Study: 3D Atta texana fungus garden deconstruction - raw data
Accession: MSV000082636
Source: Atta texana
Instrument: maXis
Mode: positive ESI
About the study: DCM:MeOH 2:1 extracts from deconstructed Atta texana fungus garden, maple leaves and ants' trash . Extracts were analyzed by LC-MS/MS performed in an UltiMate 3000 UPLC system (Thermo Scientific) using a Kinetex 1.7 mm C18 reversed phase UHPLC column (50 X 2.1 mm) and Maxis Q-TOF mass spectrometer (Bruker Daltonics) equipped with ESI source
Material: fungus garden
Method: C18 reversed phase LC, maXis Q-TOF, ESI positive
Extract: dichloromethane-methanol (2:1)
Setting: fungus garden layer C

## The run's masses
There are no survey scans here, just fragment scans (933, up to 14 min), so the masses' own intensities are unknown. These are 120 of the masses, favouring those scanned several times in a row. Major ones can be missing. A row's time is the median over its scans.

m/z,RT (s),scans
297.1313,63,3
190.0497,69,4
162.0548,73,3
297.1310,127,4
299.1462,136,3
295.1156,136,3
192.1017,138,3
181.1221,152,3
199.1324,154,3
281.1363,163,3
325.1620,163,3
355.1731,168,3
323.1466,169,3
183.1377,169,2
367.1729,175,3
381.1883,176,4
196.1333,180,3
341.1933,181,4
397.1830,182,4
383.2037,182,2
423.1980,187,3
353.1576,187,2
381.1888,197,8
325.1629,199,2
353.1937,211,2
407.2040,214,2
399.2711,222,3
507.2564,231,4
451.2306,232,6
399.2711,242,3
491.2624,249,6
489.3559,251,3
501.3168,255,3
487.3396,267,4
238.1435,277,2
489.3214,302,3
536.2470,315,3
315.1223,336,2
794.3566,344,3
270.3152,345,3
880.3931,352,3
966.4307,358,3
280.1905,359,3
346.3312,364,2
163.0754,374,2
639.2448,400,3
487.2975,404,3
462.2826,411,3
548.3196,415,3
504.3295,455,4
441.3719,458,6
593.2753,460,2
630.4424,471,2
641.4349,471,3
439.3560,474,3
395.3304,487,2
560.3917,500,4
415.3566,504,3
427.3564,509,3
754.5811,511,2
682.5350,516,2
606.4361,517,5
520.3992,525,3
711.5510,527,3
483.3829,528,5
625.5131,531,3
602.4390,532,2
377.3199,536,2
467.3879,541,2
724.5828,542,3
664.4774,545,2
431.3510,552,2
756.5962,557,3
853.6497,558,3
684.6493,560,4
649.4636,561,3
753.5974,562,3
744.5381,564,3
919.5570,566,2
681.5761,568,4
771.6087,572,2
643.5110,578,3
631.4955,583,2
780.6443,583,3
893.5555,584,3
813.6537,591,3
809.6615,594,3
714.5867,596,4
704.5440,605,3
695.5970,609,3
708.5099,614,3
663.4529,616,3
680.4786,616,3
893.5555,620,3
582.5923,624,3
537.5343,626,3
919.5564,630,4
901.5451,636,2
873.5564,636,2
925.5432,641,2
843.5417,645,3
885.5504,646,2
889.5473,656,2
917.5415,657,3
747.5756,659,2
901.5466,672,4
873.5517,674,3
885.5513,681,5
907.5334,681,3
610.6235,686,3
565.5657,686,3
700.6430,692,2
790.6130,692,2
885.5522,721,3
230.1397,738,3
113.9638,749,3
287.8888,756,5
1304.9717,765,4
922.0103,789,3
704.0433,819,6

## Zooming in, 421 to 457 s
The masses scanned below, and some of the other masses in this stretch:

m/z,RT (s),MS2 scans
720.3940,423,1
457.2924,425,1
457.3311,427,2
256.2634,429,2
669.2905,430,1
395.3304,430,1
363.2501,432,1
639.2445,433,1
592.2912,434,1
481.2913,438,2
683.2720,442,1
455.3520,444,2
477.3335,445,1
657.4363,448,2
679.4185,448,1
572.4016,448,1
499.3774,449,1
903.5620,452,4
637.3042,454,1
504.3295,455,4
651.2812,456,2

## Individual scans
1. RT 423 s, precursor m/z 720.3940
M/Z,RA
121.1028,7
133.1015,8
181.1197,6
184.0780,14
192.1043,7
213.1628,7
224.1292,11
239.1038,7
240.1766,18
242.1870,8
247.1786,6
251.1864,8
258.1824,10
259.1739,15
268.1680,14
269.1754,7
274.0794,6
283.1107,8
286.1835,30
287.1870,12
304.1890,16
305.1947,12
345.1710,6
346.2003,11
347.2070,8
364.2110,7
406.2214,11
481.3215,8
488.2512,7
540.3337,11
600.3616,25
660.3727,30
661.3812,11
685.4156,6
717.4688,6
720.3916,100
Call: Losses from the precursor: C2H4O2 to 660.3727, C6H12O6 to 540.3337. Small ions: 133.1015 C10H13+.

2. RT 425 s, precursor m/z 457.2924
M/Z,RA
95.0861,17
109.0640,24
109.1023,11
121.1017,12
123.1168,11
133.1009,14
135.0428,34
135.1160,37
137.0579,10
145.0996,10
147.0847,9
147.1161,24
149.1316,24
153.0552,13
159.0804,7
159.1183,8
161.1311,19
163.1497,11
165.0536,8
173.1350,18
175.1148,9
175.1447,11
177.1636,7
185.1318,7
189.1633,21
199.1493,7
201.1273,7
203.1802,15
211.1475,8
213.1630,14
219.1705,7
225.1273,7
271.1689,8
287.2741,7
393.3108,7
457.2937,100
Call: Best ion formula, uncertain: C28H41O5+. A better scan would help confirm this.
Peak assignments: 95.0861 C7H11+; 109.0640 C7H9O+; 121.1017 C9H13+; 123.1168 C9H15+; 133.1009 C10H13+; 135.1160 C10H15+; 147.1161 C11H15+; 149.1316 C11H17+; 153.0552 C8H9O3+; 159.0804 C11H11O+; 165.0536 C9H9O3+; 177.1636 C13H21+; 185.1318 C14H17+; 189.1633 C14H21+; 201.1273 C14H17O+; 203.1802 C15H23+; 211.1475 C16H19+; 213.1630 C16H21+; 225.1273 C16H17O+; 271.1689 C18H23O2+ (C10H18O3 lost); 287.2741 C21H35+ (C7H6O5 lost); 457.2937 precursor

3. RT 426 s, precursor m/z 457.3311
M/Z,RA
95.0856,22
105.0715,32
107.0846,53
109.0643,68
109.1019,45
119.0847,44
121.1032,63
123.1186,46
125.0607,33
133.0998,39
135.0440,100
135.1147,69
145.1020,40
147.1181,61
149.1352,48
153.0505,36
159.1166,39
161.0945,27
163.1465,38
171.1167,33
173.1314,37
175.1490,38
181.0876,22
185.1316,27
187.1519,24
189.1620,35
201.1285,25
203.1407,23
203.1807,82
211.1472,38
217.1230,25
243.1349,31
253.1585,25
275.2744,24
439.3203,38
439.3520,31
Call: Best ion formula, uncertain: C29H45O4+.

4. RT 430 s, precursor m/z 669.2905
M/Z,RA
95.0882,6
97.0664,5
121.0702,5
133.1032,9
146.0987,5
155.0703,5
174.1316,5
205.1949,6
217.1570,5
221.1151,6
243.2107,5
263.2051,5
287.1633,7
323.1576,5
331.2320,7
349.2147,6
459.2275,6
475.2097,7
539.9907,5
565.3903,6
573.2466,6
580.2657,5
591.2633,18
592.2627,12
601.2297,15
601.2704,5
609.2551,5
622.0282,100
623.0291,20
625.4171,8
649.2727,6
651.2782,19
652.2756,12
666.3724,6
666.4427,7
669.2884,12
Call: Best ion formula, uncertain: C37H41N4O8+. Much of the strong signal is not assigned to this ion.

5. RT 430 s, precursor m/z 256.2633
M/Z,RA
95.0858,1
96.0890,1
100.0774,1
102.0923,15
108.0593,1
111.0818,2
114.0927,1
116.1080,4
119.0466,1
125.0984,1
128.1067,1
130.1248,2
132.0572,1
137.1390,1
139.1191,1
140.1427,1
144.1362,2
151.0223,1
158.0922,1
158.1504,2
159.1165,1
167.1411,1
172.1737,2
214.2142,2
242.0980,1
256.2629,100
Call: The ion is C16H34NO+. A better scan would help confirm this.

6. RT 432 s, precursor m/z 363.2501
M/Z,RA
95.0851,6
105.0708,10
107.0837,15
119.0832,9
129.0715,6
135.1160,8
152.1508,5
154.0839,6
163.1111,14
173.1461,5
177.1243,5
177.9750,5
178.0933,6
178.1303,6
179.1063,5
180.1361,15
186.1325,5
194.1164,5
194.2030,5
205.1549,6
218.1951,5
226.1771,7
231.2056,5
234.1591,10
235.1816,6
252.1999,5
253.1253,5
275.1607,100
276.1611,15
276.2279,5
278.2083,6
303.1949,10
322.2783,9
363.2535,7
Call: Best ion formula, uncertain: C20H36NaO4+.
Peak assignments: 95.0851 C7H11+; 135.1160 C10H15+; 163.1111 C11H15O+; 177.1243 C10H18NaO+ (C10H18O3 lost); 179.1063 C11H15O2+; 275.1607 C15H24NaO3+ (C5H12O lost); 363.2535 precursor

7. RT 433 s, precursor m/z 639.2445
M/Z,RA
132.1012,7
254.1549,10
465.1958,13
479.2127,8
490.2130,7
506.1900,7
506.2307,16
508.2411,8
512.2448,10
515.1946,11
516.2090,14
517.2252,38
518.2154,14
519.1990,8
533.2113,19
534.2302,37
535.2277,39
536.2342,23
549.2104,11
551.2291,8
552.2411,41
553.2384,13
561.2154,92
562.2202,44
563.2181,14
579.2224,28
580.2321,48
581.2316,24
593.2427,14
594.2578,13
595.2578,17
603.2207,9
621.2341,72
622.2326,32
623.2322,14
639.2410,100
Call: The ion is C35H35N4O8+. A better scan would help confirm this.

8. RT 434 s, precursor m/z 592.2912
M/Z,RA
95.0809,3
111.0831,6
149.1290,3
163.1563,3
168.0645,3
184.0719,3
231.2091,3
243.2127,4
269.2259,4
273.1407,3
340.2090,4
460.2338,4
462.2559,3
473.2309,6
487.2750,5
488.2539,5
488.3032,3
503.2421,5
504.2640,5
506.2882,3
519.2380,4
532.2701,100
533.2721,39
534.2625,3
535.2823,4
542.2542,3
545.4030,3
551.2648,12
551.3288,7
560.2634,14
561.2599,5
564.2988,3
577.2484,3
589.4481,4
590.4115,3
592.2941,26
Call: Best ion formula, uncertain: C35H38N5O4+. A better scan would help confirm this.
Peak assignments: 269.2259 C20H29+; 487.2750 C34H35N2O+ (CH3N3O3 lost); 488.2539 C29H34N3O4+ (C6H4N2 lost); 503.2421 C32H31N4O2+ (C3H7NO2 lost); 504.2640 C33H34N3O2+ (C2H4N2O2 lost); 519.2380 C32H31N4O3+ (C3H7NO lost); 532.2701 C33H34N5O2+ (C2H4O2 lost); 551.2648 C33H35N4O4+ (C2H3N lost); 560.2634 C34H34N5O3+ (CH4O lost); 592.2941 precursor

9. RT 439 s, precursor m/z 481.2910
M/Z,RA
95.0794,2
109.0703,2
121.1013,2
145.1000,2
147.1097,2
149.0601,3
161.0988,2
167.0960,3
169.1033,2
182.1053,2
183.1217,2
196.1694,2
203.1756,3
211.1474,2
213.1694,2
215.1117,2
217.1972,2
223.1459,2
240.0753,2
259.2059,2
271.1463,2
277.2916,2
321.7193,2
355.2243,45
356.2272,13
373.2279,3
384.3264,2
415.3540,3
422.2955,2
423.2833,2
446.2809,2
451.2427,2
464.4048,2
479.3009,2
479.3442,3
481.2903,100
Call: Ion C28H42NaO5+, likely [M+Na]+ of C28H42O5; structure open. Likely class: Prenol lipids. A better scan would help confirm this.
Candidates for C28H42O5 [M+Na]+, with the chance of each: Chaxine B, CC(C)C(C)C=CC(C)C1CCC2C(=CC(=O)OC3(C)CCC(O)CC3=O)C(=O)CCC21C, p=0.29; CC(C)C(C)C=CC(C)C1CCC2C(=CC(=O)OC3CCC(C)(O)C(=O)C3)C(=O)CCC21C, p=0.04; other, p=0.67
Peak assignments: 149.0601 C9H9O2+; 211.1474 C16H19+; 259.2059 C18H27O+; 355.2243 C21H32NaO3+ (C7H10O2 lost); 481.2903 precursor

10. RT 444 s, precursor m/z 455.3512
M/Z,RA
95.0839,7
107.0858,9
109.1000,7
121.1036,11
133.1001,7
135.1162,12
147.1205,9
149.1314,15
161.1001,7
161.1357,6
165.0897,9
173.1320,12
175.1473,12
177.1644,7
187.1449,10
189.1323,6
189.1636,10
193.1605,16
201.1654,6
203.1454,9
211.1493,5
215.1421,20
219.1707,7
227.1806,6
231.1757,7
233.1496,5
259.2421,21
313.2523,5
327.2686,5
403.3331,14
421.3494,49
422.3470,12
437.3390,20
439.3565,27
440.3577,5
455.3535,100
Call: The ion is C30H47O3+. A better scan would help confirm this.

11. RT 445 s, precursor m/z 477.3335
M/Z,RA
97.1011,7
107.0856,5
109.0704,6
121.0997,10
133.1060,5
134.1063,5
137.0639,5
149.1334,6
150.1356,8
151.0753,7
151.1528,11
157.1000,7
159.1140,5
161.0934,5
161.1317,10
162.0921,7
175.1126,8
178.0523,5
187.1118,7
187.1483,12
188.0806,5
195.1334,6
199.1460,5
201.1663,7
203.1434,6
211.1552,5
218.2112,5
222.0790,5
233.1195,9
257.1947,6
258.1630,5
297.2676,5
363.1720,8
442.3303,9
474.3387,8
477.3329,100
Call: Best ion formula, uncertain: C30H46NaO3+. A better scan would help confirm this.

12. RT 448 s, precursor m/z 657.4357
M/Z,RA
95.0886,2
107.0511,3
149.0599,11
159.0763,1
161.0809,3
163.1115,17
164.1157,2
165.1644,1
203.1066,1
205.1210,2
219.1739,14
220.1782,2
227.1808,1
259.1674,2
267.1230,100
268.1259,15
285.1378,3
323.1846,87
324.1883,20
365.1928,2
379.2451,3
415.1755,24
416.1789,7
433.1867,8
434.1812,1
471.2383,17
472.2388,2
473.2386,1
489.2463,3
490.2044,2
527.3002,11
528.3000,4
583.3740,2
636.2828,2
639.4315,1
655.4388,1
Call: [M+H]+ of C39H60O8; best candidate, uncertain: CC(C)(C)c1cc(CCC(=O)OCC(CO)(CO)COC(=O)CCc2cc(C(C)(C)C)c(O)c(C(C)(C)C)c2)cc(C(C)(C)C)c1O. Likely class: Benzene and substituted derivatives.
Candidates for C39H60O8 [M+H]+, with the chance of each: CC(C)(C)c1cc(CCC(=O)OCC(CO)(CO)COC(=O)CCc2cc(C(C)(C)C)c(O)c(C(C)(C)C)c2)cc(C(C)(C)C)c1O, p=0.65; CC(C)(C)c1cc(CCC(=O)OCC(C)(COC(=O)CCc2cc(C(C)(C)C)c(O)c(C(C)(C)C)c2)C(O)O)cc(C(C)(C)C)c1O, p=0.07; other, p=0.28
Peak assignments: 149.0599 C9H9O2+; 163.1115 C11H15O+; 219.1739 C15H23O+; 267.1230 C14H19O5+; 323.1846 C18H27O5+; 415.1755 C23H27O7+; 433.1867 C23H29O8+; 471.2383 C27H35O7+ (C12H26O lost); 527.3002 C31H43O7+ (C8H18O lost)

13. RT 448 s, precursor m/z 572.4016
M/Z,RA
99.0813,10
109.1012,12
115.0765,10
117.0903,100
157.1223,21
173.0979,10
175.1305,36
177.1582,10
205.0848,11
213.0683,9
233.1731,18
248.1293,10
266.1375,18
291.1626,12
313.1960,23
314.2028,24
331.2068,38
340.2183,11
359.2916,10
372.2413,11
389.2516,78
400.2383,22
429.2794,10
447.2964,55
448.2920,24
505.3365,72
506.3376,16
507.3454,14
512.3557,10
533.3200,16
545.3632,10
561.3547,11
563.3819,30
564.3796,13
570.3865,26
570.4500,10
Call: Small ions: 157.1223 C9H17O2+, 109.1012 C8H13+.

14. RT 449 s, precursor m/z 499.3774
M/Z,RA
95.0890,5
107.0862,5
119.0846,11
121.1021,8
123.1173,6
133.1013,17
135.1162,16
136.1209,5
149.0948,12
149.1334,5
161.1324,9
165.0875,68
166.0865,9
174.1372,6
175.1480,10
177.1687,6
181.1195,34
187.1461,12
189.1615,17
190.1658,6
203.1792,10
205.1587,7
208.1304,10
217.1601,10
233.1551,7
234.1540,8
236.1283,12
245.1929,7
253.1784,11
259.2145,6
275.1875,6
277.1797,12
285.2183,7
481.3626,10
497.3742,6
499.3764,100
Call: Best ion formula, uncertain: C32H51O4+.

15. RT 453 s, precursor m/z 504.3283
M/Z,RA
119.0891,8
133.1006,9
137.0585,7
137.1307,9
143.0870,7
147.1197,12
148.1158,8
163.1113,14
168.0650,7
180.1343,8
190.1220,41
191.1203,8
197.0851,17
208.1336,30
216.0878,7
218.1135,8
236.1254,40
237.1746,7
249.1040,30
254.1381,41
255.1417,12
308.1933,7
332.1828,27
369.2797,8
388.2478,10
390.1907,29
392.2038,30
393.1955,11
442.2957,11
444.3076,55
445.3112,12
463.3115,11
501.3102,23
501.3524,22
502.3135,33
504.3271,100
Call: Best ion formula, uncertain: C27H47NNaO6+. A better scan would help confirm this.

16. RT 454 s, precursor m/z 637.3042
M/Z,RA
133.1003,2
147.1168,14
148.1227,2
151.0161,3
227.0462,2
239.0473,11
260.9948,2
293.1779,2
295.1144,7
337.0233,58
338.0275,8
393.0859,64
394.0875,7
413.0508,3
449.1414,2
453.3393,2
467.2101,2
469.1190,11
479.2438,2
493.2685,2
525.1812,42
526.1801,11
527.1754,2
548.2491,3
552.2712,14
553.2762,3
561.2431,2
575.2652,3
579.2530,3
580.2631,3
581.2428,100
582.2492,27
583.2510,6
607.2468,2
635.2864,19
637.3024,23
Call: Best ion formula, uncertain: C33H51O8P2+.
Candidates for C33H50O8P2 [M+H]+, with the chance of each: CC(C)(C)c1ccc(OP2(=O)OCC3(CO2)COP(=O)(Oc2ccc(C(C)(C)C)cc2C(C)(C)C)OC3)c(C(C)(C)C)c1, p=0.47; other, p=0.53
Peak assignments: 147.1168 C11H15+; 239.0473 C11H12O4P+; 337.0233 C11H15O8P2+; 393.0859 C15H23O8P2+; 469.1190 C21H27O8P2+ (C12H24 lost); 525.1812 C25H35O8P2+ (C8H16 lost); 581.2428 C29H43O8P2+ (C4H8 lost); 582.2492 C29H44O8P2+•; 637.3024 precursor

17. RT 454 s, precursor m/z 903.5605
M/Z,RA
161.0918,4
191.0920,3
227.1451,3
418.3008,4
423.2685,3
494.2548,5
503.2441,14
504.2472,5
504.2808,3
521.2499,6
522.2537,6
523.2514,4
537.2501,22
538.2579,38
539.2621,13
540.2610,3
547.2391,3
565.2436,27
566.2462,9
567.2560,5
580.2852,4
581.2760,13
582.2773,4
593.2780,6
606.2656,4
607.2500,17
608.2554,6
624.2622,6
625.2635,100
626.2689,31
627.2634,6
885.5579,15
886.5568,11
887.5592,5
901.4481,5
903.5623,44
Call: Ion C55H75N4O7+, likely [M+H]+ of C55H74N4O7; structure open. Likely class: Tetrapyrroles and derivatives. A better scan would help confirm this.
Candidates for C55H74N4O7 [M+H]+, with the chance of each: C=Cc1c(C)c2cc3nc(c4c5nc(cc6[nH]c(cc1[nH]2)c(C)c6CC)C(C)=C5C(=O)OC4(O)C(=O)OC)C(CCC(=O)OCC=C(C)CCCC(C)CCCC(C)CCCC(C)C)C3C, p=0.38; other, p=0.62
Peak assignments: 494.2548 C29H36NO6+; 537.2501 C32H33N4O4+; 538.2579 C34H36NO5+; 565.2436 C33H33N4O5+; 581.2760 C34H37N4O5+; 593.2780 C35H37N4O5+; 625.2635 C35H37N4O7+; 886.5568 C55H74N4O6+•; 903.5623 precursor

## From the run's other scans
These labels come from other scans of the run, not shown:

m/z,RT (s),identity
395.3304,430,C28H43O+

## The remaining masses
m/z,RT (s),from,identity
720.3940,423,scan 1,unknown
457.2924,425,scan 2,tentatively C28H41O5+
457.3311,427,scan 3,tentatively C29H45O4+
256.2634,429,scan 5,probably C16H34NO+
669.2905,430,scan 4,tentatively C37H41N4O8+ (the spectrum may be mixed)
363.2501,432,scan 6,tentatively C20H36NaO4+
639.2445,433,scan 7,probably C35H35N4O8+
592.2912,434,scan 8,tentatively C35H38N5O4+
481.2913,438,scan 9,probably C28H42O5 [M+Na]+
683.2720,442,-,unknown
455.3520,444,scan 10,probably C30H47O3+
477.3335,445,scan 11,tentatively C30H46NaO3+
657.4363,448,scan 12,"tentatively CC(C)(C)c1cc(CCC(=O)OCC(CO)(CO)COC(=O)CCc2cc(C(C)(C)C)c(O)c(C(C)(C)C)c2)cc(C(C)(C)C)c1O, C39H60O8 [M+H]+, usually a lab contaminant"
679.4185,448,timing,"probably [M+Na]+ of the molecule that gives 657.4363 (C39H60O8), usually a lab contaminant"
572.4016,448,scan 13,unknown
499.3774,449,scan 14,tentatively C32H51O4+
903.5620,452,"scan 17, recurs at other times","probably C55H74N4O7 [M+H]+ (perhaps background, or a peak's tail)"
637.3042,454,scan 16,tentatively C33H51O8P2+
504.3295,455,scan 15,tentatively C27H47NNaO6+
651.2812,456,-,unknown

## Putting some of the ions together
- At 448 s, 2 masses probably come from one molecule, tentatively CC(C)(C)c1cc(CCC(=O)OCC(CO)(CO)COC(=O)CCc2cc(C(C)(C)C)c(O)c(C(C)(C)C)c2)cc(C(C)(C)C)c1O (C39H60O8), usually a lab contaminant: 657.4363 [M+H]+ and 679.4185 [M+Na]+.